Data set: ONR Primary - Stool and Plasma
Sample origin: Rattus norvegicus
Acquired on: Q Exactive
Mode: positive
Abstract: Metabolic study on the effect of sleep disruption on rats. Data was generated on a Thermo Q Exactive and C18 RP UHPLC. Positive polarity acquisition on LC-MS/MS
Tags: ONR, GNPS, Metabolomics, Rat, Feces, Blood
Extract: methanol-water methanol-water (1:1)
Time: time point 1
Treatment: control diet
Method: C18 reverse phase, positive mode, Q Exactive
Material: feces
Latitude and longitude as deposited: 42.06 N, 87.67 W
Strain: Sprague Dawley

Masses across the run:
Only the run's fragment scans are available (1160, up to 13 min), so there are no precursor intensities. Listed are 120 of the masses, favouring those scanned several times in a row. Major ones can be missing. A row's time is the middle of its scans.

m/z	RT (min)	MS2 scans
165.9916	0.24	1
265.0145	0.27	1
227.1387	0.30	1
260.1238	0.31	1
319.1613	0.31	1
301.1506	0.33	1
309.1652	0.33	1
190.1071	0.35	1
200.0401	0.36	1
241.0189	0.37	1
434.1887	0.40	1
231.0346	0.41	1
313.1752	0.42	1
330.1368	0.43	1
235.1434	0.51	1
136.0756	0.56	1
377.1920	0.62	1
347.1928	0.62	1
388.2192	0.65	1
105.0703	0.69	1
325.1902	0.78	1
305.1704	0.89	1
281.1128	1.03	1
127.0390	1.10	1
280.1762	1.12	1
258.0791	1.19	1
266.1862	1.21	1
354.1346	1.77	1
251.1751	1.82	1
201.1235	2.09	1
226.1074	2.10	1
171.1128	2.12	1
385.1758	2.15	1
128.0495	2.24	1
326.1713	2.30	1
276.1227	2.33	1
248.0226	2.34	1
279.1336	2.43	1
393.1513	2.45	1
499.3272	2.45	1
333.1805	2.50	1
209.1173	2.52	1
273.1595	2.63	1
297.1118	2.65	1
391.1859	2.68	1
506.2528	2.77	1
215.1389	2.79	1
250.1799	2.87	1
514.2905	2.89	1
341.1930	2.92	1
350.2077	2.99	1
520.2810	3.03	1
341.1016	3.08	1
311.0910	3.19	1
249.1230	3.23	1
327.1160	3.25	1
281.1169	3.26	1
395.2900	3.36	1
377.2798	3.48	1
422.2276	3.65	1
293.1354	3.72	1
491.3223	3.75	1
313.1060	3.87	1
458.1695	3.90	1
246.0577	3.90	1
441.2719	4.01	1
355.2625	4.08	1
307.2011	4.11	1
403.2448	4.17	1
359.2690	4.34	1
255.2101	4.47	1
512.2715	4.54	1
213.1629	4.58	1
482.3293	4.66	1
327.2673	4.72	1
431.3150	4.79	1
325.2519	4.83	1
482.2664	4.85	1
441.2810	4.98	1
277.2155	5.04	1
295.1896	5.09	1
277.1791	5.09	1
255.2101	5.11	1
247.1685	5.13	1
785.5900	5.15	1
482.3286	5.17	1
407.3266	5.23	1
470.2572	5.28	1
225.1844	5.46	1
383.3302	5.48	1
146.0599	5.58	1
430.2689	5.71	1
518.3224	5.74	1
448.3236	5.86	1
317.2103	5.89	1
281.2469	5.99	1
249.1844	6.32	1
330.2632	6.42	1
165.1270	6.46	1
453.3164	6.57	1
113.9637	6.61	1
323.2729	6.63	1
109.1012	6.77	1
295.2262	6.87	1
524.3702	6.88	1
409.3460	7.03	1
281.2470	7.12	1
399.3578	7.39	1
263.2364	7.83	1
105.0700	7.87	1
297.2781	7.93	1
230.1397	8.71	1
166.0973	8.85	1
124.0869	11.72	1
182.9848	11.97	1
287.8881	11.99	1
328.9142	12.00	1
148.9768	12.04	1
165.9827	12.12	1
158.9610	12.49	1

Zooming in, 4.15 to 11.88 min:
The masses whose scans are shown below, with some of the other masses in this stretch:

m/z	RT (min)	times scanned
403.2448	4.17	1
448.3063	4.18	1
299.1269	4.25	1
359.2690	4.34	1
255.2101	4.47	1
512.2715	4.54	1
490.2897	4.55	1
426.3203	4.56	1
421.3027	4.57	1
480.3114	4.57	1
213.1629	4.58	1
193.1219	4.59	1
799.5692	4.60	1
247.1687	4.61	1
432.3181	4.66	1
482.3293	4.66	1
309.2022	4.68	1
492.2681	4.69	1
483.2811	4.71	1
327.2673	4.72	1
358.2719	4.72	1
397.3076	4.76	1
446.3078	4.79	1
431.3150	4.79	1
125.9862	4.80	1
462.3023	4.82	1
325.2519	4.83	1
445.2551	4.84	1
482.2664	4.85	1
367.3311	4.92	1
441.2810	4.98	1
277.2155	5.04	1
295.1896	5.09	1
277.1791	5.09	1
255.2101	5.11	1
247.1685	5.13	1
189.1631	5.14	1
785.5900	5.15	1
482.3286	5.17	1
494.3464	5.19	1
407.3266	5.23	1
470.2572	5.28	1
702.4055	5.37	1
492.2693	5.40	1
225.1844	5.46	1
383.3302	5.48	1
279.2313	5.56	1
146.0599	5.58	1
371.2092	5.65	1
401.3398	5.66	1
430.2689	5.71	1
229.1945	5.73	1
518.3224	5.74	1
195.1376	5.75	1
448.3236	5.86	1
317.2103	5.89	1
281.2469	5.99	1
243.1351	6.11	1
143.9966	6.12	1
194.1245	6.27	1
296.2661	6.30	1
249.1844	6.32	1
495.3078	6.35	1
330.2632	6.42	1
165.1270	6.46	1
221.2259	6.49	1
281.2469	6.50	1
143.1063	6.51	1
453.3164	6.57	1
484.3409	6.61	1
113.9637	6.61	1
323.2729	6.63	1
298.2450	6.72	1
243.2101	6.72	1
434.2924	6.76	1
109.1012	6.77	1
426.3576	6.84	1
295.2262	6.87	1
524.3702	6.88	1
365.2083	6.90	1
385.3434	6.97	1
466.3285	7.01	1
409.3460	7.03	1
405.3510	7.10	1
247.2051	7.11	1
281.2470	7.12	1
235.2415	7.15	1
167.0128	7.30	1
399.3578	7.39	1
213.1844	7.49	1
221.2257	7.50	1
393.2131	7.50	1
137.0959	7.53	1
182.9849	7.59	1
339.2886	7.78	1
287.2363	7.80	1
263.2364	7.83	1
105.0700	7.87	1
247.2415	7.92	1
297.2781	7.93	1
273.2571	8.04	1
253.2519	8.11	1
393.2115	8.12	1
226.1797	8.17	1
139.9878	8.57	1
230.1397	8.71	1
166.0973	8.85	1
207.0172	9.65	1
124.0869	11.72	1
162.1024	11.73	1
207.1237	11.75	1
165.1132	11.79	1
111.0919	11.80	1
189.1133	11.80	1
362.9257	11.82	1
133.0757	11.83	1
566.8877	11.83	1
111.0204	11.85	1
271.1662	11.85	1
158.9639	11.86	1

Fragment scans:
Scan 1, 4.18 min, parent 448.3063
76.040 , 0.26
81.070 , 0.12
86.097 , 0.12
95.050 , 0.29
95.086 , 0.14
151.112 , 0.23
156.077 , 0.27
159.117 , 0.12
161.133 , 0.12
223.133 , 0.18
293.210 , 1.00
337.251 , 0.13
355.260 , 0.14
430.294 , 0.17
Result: Likely formula C26H41NO5 ([M+H]+, ion C26H42NO5+). A better scan would help confirm this.
Peaks: 76.040 C2H6NO2+ | 81.070 C6H9+ | 86.097 C5H12N+ | 95.050 C6H7O+ | 95.086 C7H11+ | 151.112 C10H15O+ | 159.117 C12H15+ | 161.133 C12H17+ | 223.133 C13H19O3+ | 293.210 C18H29O3+ | 430.294 C26H40NO4+
Candidates for C26H41NO5 [M+H]+, with the chance of each: 7-oxo-glycolithocholate, CC(CCC(=O)NCC(=O)O)C1CCC2C3C(=O)CC4CC(O)CCC4(C)C3CCC12C 13% | not listed 87%

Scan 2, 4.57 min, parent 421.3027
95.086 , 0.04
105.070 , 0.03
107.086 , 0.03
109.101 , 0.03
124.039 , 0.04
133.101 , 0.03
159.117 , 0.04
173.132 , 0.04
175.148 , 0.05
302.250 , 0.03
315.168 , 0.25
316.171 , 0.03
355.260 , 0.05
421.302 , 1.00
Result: Likely formula C22H42N2O4 ([M+Na]+, ion C22H42N2NaO4+). This ion alone may not settle the call.
Peaks: 95.086 C7H11+ | 105.070 C8H9+ | 107.086 C8H11+ | 109.101 C8H13+ | 124.039 C6H6NO2+ | 133.101 C10H13+ | 159.117 C12H15+ | 173.132 C13H17+ | 175.148 C13H19+ | 421.302 C22H42N2NaO4+ (precursor)

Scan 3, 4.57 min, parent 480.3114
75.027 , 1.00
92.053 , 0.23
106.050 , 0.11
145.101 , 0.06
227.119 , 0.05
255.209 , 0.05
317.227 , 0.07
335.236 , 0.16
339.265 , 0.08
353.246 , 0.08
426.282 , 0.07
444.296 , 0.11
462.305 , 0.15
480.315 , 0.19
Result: Tentatively CSCCNC(=O)CCC(C)C1CCC2C3C(=O)CC4CC(O)CCC4(C)C3CC(O)C12C or a related isomer (C27H45NO4S, [M+H]+). Class: Steroids and steroid derivatives.
Peaks: 75.027 C3H7S+ | 92.053 C3H10NS+ | 106.050 C3H8NO3+ | 145.101 C11H13+ | 317.227 C24H29+ | 335.236 C24H31O+ | 426.282 C27H40NOS+ | 462.305 C27H44NO3S+ | 480.315 C27H46NO4S+ (precursor)
Candidates for C27H45NO4S [M+H]+, with the chance of each: CSCCNC(=O)CCC(C)C1CCC2C3C(=O)CC4CC(O)CCC4(C)C3CC(O)C12C 32% | not listed 68%

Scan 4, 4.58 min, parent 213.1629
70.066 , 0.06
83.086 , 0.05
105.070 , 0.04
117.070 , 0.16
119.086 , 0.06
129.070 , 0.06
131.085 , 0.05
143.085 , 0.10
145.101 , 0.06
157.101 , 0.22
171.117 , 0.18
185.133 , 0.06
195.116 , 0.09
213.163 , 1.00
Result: Mass differences fit C2H4 to 185.133, C3H6 to 171.117, C4H8 to 157.101, C5H8 to 145.101. Fragments with one fitting formula: 171.117 C13H15+, 157.101 C12H13+, 145.101 C11H13+, 143.085 C11H11+, 131.085 C10H11+, 129.070 C10H9+, 119.086 C9H11+, 117.070 C9H9+, 105.070 C8H9+, 83.086 C6H11+.

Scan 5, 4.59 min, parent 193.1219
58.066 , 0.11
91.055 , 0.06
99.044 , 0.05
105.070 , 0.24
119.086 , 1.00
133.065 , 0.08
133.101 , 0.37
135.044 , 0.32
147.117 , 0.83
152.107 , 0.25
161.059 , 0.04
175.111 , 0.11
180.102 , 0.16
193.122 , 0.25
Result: Likely formula C12H16O2 ([M+H]+, ion C12H17O2+).
Peaks: 91.055 C7H7+ | 99.044 C5H7O2+ | 105.070 C8H9+ | 119.086 C9H11+ | 133.065 C9H9O+ | 133.101 C10H13+ | 135.044 C8H7O2+ | 147.117 C11H15+ | 175.111 C12H15O+ | 193.122 C12H17O2+ (precursor)

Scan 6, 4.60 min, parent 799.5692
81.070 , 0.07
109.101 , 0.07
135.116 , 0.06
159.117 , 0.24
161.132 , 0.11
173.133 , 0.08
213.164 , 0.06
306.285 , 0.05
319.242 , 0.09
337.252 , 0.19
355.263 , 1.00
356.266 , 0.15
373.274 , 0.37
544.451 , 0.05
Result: Fragments with one fitting formula: 173.133 C13H17+, 161.132 C12H17+, 159.117 C12H15+, 109.101 C8H13+, 81.070 C6H9+.

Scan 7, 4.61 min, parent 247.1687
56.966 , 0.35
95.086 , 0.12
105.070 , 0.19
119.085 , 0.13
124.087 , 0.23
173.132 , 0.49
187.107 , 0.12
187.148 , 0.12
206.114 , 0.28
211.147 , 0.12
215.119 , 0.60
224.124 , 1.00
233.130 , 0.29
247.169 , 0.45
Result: The ion is C16H23O2+. Some main peaks are unassigned, so the spectrum may be mixed.

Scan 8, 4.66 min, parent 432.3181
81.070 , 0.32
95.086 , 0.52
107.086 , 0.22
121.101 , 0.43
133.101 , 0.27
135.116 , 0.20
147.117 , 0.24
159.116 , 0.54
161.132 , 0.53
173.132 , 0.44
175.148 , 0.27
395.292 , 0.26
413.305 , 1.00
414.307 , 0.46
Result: Tentative composition C27H43O4+. The selected precursor is its M+1 isotope peak.

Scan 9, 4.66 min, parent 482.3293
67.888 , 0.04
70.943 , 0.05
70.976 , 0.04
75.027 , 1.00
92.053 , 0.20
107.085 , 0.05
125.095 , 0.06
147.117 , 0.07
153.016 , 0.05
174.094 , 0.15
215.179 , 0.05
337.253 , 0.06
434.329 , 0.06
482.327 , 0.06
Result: Tentatively CSCCNC(=O)CCC(C)C1CCC2C3C(O)C(O)C4CC(O)CCC4(C)C3CCC12C or a related isomer (C27H47NO4S, [M+H]+). Class: Steroids and steroid derivatives.
Peaks: 75.027 C3H7S+ | 92.053 C3H10NS+ | 107.085 C8H11+ | 147.117 C11H15+ | 174.094 C8H16NOS+ | 337.253 C24H33O+ | 482.327 C27H48NO4S+ (precursor)
Candidates for C27H47NO4S [M+H]+, with the chance of each: CSCCNC(=O)CCC(C)C1CCC2C3C(O)C(O)C4CC(O)CCC4(C)C3CCC12C 41% | CSCCNC(=O)CCC(C)C1CCC2C3C(O)CC4CC(O)CCC4(C)C3CC(O)C12C 23% | not listed 36%

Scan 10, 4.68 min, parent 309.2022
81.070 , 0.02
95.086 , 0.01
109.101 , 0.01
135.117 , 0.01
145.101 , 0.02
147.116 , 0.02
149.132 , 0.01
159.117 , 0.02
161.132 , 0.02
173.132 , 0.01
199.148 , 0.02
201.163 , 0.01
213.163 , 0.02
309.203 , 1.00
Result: Tentative composition C16H30NaO4+.
Peaks: 81.070 C6H9+ | 95.086 C7H11+ | 109.101 C8H13+ | 135.117 C10H15+ | 145.101 C11H13+ | 147.116 C11H15+ | 149.132 C11H17+ | 159.117 C12H15+ | 161.132 C12H17+ | 173.132 C13H17+ | 199.148 C15H19+ | 201.163 C15H21+ | 213.163 C16H21+ | 309.203 C16H30NaO4+ (precursor)

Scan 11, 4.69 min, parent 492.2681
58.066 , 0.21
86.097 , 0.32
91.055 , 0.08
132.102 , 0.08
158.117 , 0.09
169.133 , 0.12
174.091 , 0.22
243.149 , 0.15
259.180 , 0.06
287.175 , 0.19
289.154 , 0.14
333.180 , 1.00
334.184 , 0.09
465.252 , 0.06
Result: Tentative composition C25H38N3O7+.
Peaks: 58.066 C3H8N+ | 86.097 C5H12N+ | 91.055 C7H7+ | 132.102 C6H14NO2+ | 158.117 C8H16NO2+ | 169.133 C9H17N2O+ | 174.091 C11H12NO+ | 243.149 C15H19N2O+ | 259.180 C16H23N2O+ | 287.175 C17H23N2O2+ | 289.154 C16H21N2O3+ | 333.180 C18H25N2O4+

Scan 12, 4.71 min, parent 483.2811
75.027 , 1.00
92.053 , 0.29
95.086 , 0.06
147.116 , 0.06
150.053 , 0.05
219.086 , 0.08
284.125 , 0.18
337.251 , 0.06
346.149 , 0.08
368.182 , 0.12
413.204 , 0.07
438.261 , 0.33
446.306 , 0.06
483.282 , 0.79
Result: Tentative composition C26H40N2NaO5+. This ion alone may not settle the call.

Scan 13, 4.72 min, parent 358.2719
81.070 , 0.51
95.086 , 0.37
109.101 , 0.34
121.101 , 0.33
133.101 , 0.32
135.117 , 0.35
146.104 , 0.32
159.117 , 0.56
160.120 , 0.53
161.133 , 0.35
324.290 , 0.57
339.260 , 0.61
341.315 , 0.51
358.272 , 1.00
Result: Fragments with one fitting formula: 161.133 C12H17+, 159.117 C12H15+, 135.117 C10H15+, 133.101 C10H13+, 121.101 C9H13+, 109.101 C8H13+, 95.086 C7H11+, 81.070 C6H9+.

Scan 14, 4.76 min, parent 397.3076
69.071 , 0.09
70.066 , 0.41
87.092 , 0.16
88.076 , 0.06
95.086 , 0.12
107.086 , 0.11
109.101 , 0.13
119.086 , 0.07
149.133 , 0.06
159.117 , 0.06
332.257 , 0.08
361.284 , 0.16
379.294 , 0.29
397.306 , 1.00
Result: Tentative composition C22H41N2O4+.
Peaks: 69.071 C5H9+ | 70.066 C4H8N+ | 87.092 C4H11N2+ | 88.076 C4H10NO+ | 95.086 C7H11+ | 107.086 C8H11+ | 109.101 C8H13+ | 119.086 C9H11+ | 149.133 C11H17+ | 159.117 C12H15+ | 361.284 C22H37N2O2+ | 397.306 C22H41N2O4+ (precursor)

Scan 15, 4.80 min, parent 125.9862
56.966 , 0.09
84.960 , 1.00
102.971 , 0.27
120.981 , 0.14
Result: Probably not a sample metabolite as such: calcium adduct ion, CaC3H4NO2+.

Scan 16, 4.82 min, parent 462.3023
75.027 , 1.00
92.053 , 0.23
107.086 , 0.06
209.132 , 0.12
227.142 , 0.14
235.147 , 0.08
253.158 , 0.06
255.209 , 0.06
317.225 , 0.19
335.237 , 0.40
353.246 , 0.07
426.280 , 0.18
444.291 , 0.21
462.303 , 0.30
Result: Tentatively CSCCNC(=O)CCC(C)C1CCC2C3C(=O)CC4CC(O)CCC4(C)C3CC(O)C12C (C27H45NO4S, [M+H-H2O]+).
Peaks: 75.027 C3H7S+ | 92.053 C3H10NS+ | 107.086 C8H11+ | 209.132 C16H17+ | 227.142 C16H19O+ | 235.147 C18H19+ | 253.158 C18H21O+ | 335.237 C24H31O+ | 462.303 C27H44NO3S+ (precursor)
Candidates for C27H45NO4S [M+H-H2O]+, with the chance of each: CSCCNC(=O)CCC(C)C1CCC2C3C(=O)CC4CC(O)CCC4(C)C3CC(O)C12C 56% | not listed 44%

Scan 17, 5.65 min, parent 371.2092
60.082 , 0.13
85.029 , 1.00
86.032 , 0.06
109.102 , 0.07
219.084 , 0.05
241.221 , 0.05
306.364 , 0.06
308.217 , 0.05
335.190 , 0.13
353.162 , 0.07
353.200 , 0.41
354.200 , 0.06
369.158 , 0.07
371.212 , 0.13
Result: Mass differences fit H2O to 353.200, 2 H2O to 335.190. Fragments with one fitting formula: 85.029 C4H5O2+. Often a marker: 85.029 (the acylcarnitine marker); isomers are possible. Tentative formulas, best first: C18H32N2O4P+, score 0.42; C19H32ClN2O3+, score 0.15.

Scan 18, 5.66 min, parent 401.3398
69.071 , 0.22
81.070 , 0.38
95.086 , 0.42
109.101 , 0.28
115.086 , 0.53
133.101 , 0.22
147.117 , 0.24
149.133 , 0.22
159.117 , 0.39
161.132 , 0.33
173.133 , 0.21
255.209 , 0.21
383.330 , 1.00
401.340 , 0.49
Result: Mass differences fit H2O to 383.330. Fragments with one fitting formula: 173.133 C13H17+, 159.117 C12H15+, 149.133 C11H17+, 147.117 C11H15+, 133.101 C10H13+, 115.086 C5H11N2O+, 109.101 C8H13+, 95.086 C7H11+, 81.070 C6H9+, 69.071 C5H9+.

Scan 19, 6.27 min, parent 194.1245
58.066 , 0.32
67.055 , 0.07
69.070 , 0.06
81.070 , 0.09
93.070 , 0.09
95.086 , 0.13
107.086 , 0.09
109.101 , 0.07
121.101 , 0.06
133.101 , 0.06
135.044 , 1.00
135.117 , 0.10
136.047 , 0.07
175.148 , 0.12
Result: No annotation.

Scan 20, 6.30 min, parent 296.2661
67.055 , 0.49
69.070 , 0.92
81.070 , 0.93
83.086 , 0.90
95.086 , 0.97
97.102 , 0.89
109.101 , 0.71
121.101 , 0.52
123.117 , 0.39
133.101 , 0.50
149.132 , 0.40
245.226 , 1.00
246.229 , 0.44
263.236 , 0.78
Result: Probably FA 18:2 methyl ester, C19H34O2, as [M+H]+. The selected precursor is its M+1 isotope peak.

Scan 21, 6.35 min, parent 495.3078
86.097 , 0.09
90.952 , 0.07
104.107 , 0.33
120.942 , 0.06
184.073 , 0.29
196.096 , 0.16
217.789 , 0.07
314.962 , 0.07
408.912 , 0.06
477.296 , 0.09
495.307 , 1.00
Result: Fragments with one fitting formula: 104.107 C5H14NO+, 86.097 C5H12N+. Often a marker: 104.107 (choline); isomers are possible.

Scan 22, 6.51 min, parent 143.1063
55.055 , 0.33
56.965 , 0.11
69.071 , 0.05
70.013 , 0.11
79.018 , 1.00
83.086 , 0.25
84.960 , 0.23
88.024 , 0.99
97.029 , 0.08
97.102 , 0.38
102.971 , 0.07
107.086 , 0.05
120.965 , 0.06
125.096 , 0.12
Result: Likely formula C8H14O2 ([M+H]+, ion C8H15O2+). Some main peaks are unassigned, so the spectrum may be mixed.

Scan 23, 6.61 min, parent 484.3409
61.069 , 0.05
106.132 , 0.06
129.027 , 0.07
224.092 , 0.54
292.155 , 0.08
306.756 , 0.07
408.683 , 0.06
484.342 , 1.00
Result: Tentative formulas, best first: C30H46NO4+, score 0.26.

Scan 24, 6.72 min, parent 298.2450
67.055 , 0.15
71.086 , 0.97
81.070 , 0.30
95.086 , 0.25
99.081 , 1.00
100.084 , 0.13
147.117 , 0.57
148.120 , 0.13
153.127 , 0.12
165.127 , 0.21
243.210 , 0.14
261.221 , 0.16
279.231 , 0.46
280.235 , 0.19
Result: The ion is C18H33O3+. The selected precursor is its M+1 isotope peak.

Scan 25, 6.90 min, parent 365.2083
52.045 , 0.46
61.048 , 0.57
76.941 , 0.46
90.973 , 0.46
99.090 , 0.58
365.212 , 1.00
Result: The ion is C19H34KO4+. This ion alone may not settle the call.

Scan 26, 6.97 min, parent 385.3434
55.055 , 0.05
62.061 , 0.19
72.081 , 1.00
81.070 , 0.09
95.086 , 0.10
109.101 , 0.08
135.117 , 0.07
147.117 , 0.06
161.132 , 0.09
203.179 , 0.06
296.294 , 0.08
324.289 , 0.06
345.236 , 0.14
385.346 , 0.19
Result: Fragments with one fitting formula: 161.132 C12H17+, 147.117 C11H15+, 135.117 C10H15+, 109.101 C8H13+, 81.070 C6H9+, 72.081 C4H10N+, 62.061 C2H8NO+.

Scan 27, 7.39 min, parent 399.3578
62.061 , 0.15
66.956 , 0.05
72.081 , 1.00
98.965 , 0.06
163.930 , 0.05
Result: Tentative composition C23H47N2O3+.
Peaks: 62.061 C2H8NO+ | 72.081 C4H10N+

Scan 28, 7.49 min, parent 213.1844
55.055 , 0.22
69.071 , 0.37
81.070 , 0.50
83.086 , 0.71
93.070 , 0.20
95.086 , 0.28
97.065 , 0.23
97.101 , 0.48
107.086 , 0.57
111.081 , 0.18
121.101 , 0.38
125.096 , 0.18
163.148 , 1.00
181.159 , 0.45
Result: The ion is C13H25O2+.
Peaks: 55.055 C4H7+ | 69.071 C5H9+ | 81.070 C6H9+ | 83.086 C6H11+ | 93.070 C7H9+ | 95.086 C7H11+ | 97.065 C6H9O+ | 97.101 C7H13+ | 107.086 C8H11+ | 111.081 C7H11O+ | 125.096 C8H13O+ | 163.148 C12H19+ | 181.159 C12H21O+
Candidates for C13H26O3 [M+H-H2O]+, with the chance of each: methyl 5-hydroxydodecanoate, CCCCCCCC(O)CCCC(=O)OC 7% | methyl 10-hydroxydodecanoate, CCC(O)CCCCCCCCC(=O)OC 5% | methyl 4-hydroxydodecanoate, CCCCCCCCC(O)CCC(=O)OC 3% | not listed 85%

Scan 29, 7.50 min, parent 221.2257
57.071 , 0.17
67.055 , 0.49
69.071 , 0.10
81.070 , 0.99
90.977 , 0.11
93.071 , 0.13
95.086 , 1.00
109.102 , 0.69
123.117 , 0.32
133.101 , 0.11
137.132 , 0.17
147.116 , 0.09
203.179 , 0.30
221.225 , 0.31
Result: The ion is C16H29+.
Peaks: 57.071 C4H9+ | 67.055 C5H7+ | 69.071 C5H9+ | 81.070 C6H9+ | 93.071 C7H9+ | 95.086 C7H11+ | 109.102 C8H13+ | 123.117 C9H15+ | 137.132 C10H17+ | 221.225 C16H29+ (precursor)

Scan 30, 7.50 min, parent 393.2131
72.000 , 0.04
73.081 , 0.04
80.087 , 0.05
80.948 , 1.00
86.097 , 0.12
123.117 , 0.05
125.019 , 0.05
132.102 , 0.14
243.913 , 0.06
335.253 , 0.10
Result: Fragments with one fitting formula: 123.117 C9H15+, 86.097 C5H12N+.

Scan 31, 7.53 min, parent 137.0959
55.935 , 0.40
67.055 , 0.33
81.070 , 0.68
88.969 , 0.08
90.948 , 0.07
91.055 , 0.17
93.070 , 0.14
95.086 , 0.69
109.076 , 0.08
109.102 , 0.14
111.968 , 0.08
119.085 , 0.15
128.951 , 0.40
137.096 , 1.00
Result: The ion is C9H13O+.
Peaks: 67.055 C5H7+ | 81.070 C6H9+ | 91.055 C7H7+ | 93.070 C7H9+ | 95.086 C7H11+ | 109.102 C8H13+ | 119.085 C9H11+ | 137.096 C9H13O+ (precursor)

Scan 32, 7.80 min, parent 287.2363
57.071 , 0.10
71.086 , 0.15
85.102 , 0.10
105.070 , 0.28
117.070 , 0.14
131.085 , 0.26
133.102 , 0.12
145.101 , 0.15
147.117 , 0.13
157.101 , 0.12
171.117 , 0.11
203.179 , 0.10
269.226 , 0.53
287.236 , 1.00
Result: The ion is C20H31O+.
Peaks: 57.071 C4H9+ | 71.086 C5H11+ | 85.102 C6H13+ | 105.070 C8H9+ | 117.070 C9H9+ | 131.085 C10H11+ | 133.102 C10H13+ | 145.101 C11H13+ | 147.117 C11H15+ | 157.101 C12H13+ | 171.117 C13H15+ | 203.179 C15H23+ | 269.226 C20H29+ | 287.236 C20H31O+ (precursor)

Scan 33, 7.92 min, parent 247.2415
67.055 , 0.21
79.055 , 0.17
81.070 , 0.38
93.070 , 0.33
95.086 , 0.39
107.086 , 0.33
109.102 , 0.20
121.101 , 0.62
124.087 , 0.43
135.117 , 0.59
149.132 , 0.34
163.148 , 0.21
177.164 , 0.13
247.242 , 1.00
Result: The ion is C18H31+.
Peaks: 67.055 C5H7+ | 79.055 C6H7+ | 81.070 C6H9+ | 93.070 C7H9+ | 95.086 C7H11+ | 107.086 C8H11+ | 109.102 C8H13+ | 121.101 C9H13+ | 135.117 C10H15+ | 149.132 C11H17+ | 163.148 C12H19+ | 177.164 C13H21+ | 247.242 C18H31+ (precursor)

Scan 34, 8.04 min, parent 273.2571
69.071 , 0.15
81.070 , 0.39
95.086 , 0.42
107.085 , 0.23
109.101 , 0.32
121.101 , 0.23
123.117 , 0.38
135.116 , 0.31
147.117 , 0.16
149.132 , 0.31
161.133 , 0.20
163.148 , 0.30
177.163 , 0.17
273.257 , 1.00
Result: The ion is C20H33+.
Peaks: 69.071 C5H9+ | 81.070 C6H9+ | 95.086 C7H11+ | 107.085 C8H11+ | 109.101 C8H13+ | 121.101 C9H13+ | 123.117 C9H15+ | 135.116 C10H15+ | 147.117 C11H15+ | 149.132 C11H17+ | 161.133 C12H17+ | 163.148 C12H19+ | 177.163 C13H21+ | 273.257 C20H33+ (precursor)

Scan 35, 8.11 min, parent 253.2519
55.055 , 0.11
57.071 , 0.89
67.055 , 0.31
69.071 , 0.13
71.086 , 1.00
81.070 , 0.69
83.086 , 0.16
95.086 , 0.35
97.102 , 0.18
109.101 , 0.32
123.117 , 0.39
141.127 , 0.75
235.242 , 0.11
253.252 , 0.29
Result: The ion is C17H33O+. Class: Fatty Acyls.
Peaks: 55.055 C4H7+ | 57.071 C4H9+ | 67.055 C5H7+ | 69.071 C5H9+ | 71.086 C5H11+ | 81.070 C6H9+ | 83.086 C6H11+ | 95.086 C7H11+ | 97.102 C7H13+ | 109.101 C8H13+ | 123.117 C9H15+ | 141.127 C9H17O+ | 235.242 C17H31+ | 253.252 C17H33O+ (precursor)

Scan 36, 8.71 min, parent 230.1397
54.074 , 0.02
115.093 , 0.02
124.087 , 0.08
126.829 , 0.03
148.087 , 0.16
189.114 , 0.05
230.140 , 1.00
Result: The ion is C12H16N5+.
Peaks: 124.087 C6H10N3+ | 148.087 C8H10N3+ | 189.114 C10H13N4+ | 230.140 C12H16N5+ (precursor)

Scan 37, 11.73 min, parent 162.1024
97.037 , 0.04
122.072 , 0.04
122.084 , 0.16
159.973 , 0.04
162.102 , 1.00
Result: Likely formula C9H11N3 ([M+H]+, ion C9H12N3+).
Peaks: 122.072 C6H8N3+ | 122.084 C7H10N2+• | 162.102 C9H12N3+ (precursor)

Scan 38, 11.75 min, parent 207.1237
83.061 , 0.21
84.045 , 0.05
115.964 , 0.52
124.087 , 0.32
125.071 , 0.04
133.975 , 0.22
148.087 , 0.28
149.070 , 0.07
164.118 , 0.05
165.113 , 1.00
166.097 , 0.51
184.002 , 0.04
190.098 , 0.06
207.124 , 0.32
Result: The ion is C10H15N4O+.
Peaks: 83.061 C4H7N2+ | 84.045 C4H6NO+ | 124.087 C6H10N3+ | 125.071 C6H9N2O+ | 148.087 C8H10N3+ | 149.070 C8H9N2O+ | 164.118 C9H14N3+ | 165.113 C8H13N4+ | 166.097 C8H12N3O+ | 190.098 C10H12N3O+ | 207.124 C10H15N4O+ (precursor)

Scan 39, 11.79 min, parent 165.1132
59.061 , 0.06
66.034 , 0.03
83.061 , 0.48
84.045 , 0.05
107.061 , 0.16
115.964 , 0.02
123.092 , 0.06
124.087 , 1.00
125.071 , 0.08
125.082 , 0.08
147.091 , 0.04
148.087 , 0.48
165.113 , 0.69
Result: The ion is C8H13N4+.
Peaks: 59.061 C2H7N2+ | 83.061 C4H7N2+ | 107.061 C6H7N2+ | 123.092 C7H11N2+ | 124.087 C6H10N3+ | 125.082 C5H9N4+ | 148.087 C8H10N3+ | 165.113 C8H13N4+ (precursor)

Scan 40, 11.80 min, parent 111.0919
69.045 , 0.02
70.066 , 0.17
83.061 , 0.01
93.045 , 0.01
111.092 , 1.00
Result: The ion is C6H11N2+.
Peaks: 69.045 C3H5N2+ | 70.066 C4H8N+ | 83.061 C4H7N2+ | 111.092 C6H11N2+ (precursor)

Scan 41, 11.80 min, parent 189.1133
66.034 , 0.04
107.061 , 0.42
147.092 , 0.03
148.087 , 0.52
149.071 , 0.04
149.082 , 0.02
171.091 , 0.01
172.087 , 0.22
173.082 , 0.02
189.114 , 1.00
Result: The ion is C10H13N4+.
Peaks: 66.034 C4H4N+ | 107.061 C6H7N2+ | 147.092 C9H11N2+ | 148.087 C8H10N3+ | 149.082 C7H9N4+ | 172.087 C10H10N3+ | 173.082 C9H9N4+ | 189.114 C10H13N4+ (precursor)

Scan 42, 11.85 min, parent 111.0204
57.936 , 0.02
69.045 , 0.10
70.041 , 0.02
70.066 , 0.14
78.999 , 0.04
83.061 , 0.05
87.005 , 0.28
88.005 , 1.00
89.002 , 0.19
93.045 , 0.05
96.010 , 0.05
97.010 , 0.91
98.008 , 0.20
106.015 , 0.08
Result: No confident match or formula.

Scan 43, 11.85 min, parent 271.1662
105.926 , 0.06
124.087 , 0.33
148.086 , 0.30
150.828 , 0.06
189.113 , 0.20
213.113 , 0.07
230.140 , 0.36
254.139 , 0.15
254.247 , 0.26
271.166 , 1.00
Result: The ion is C14H19N6+. This ion alone may not settle the call.
Peaks: 124.087 C6H10N3+ | 148.086 C8H10N3+ | 189.113 C10H13N4+ | 213.113 C12H13N4+ | 230.140 C12H16N5+ | 271.166 C14H19N6+ (precursor)

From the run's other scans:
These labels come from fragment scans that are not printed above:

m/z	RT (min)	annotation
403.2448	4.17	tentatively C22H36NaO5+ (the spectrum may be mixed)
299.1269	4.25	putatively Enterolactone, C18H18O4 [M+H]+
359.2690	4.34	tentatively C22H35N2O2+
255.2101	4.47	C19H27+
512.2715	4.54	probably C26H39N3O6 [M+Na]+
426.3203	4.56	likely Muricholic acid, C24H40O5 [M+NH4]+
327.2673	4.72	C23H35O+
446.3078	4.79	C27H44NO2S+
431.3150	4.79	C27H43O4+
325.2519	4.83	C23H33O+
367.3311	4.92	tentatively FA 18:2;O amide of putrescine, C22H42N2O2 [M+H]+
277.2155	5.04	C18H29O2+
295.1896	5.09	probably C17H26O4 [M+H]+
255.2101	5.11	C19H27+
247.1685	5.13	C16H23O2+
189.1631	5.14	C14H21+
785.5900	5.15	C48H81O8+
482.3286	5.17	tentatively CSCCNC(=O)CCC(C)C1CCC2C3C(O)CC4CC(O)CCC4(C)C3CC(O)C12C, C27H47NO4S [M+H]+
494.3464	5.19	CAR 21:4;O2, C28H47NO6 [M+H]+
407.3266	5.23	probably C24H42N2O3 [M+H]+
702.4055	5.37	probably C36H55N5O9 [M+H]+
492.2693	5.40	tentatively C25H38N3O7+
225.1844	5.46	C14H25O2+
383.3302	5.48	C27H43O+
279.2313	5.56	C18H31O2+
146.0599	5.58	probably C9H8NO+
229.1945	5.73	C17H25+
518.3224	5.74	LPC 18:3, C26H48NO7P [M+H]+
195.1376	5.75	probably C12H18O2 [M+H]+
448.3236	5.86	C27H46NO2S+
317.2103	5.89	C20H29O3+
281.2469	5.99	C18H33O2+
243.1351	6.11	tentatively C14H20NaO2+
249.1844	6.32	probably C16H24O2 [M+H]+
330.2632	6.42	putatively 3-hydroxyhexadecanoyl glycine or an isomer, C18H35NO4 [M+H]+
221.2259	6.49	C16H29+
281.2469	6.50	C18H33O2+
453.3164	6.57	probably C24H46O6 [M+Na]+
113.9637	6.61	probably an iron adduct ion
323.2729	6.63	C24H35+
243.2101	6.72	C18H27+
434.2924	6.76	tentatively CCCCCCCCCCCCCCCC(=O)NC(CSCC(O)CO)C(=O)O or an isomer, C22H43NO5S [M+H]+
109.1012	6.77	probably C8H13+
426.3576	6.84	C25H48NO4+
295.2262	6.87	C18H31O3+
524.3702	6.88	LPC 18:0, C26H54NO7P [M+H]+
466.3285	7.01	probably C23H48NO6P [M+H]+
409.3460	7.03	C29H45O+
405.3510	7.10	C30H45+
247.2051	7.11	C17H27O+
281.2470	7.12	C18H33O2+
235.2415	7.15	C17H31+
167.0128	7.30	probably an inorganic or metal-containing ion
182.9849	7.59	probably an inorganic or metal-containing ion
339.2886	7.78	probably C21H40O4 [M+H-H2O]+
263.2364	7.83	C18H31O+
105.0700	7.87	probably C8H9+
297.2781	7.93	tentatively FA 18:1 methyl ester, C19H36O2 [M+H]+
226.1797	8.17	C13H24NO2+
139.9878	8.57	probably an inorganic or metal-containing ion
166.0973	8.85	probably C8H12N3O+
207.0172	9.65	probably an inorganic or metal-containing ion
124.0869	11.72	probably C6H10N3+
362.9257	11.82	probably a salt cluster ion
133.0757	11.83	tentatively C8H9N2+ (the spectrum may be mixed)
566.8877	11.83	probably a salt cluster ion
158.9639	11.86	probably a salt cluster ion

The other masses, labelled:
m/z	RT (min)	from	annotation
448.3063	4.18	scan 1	probably C26H41NO5 [M+H]+
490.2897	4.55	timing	probably [M+H]+ of the molecule that gives 512.2715 (C26H39N3O6)
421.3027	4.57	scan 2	probably C22H42N2O4 [M+Na]+
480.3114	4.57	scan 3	tentatively CSCCNC(=O)CCC(C)C1CCC2C3C(=O)CC4CC(O)CCC4(C)C3CC(O)C12C or an isomer, C27H45NO4S [M+H]+
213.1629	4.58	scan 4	no label
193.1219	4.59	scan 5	probably C12H16O2 [M+H]+
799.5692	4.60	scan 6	no label
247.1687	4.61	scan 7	probably C16H23O2+ (the spectrum may be mixed)
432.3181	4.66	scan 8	perhaps an isotope peak of C27H43O4+
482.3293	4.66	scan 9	tentatively CSCCNC(=O)CCC(C)C1CCC2C3C(O)C(O)C4CC(O)CCC4(C)C3CCC12C or an isomer, C27H47NO4S [M+H]+
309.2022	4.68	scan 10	tentatively C16H30NaO4+
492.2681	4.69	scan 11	tentatively C25H38N3O7+
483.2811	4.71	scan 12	tentatively C26H40N2NaO5+
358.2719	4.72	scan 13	no label
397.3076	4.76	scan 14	tentatively C22H41N2O4+
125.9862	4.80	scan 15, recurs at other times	probably a calcium adduct ion (perhaps background, or a peak's tail)
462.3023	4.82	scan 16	tentatively CSCCNC(=O)CCC(C)C1CCC2C3C(=O)CC4CC(O)CCC4(C)C3CC(O)C12C, C27H45NO4S [M+H-H2O]+
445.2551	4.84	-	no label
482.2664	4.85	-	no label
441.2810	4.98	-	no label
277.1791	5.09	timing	probably [M+H-H2O]+ of the molecule that gives 295.1896 (C17H26O4)
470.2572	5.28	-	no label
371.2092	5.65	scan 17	no label
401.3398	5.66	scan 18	no label
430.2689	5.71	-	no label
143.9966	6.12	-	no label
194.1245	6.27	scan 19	no label
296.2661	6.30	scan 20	perhaps an isotope peak of C19H35O2+
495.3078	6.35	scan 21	no label
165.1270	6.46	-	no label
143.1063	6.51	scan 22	probably C8H14O2 [M+H]+ (the spectrum may be mixed)
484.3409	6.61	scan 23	no label
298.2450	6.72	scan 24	perhaps an isotope peak of C18H33O3+
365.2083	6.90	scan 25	probably C19H34KO4+
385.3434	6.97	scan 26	no label
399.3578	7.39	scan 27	tentatively C23H47N2O3+
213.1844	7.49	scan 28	C13H25O2+
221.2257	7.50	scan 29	C16H29+
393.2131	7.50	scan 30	no label
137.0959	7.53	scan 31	C9H13O+
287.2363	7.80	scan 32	C20H31O+
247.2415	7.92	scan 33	C18H31+
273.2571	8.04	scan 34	C20H33+
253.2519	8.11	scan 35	C17H33O+
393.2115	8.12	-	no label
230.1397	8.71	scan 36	C12H16N5+
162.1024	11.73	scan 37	probably C9H11N3 [M+H]+
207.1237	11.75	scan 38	C10H15N4O+
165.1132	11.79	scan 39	C8H13N4+
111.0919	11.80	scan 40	C6H11N2+
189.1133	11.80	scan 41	C10H13N4+
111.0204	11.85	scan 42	no label
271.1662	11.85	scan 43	probably C14H19N6+

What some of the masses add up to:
- At 4.54 min, 2 masses probably come from one molecule, C26H39N3O6: 512.2715 [M+Na]+ and 490.2897 [M+H]+.
- At 5.09 min, 2 masses probably come from one molecule, C17H26O4: 295.1896 [M+H]+ and 277.1791 [M+H-H2O]+.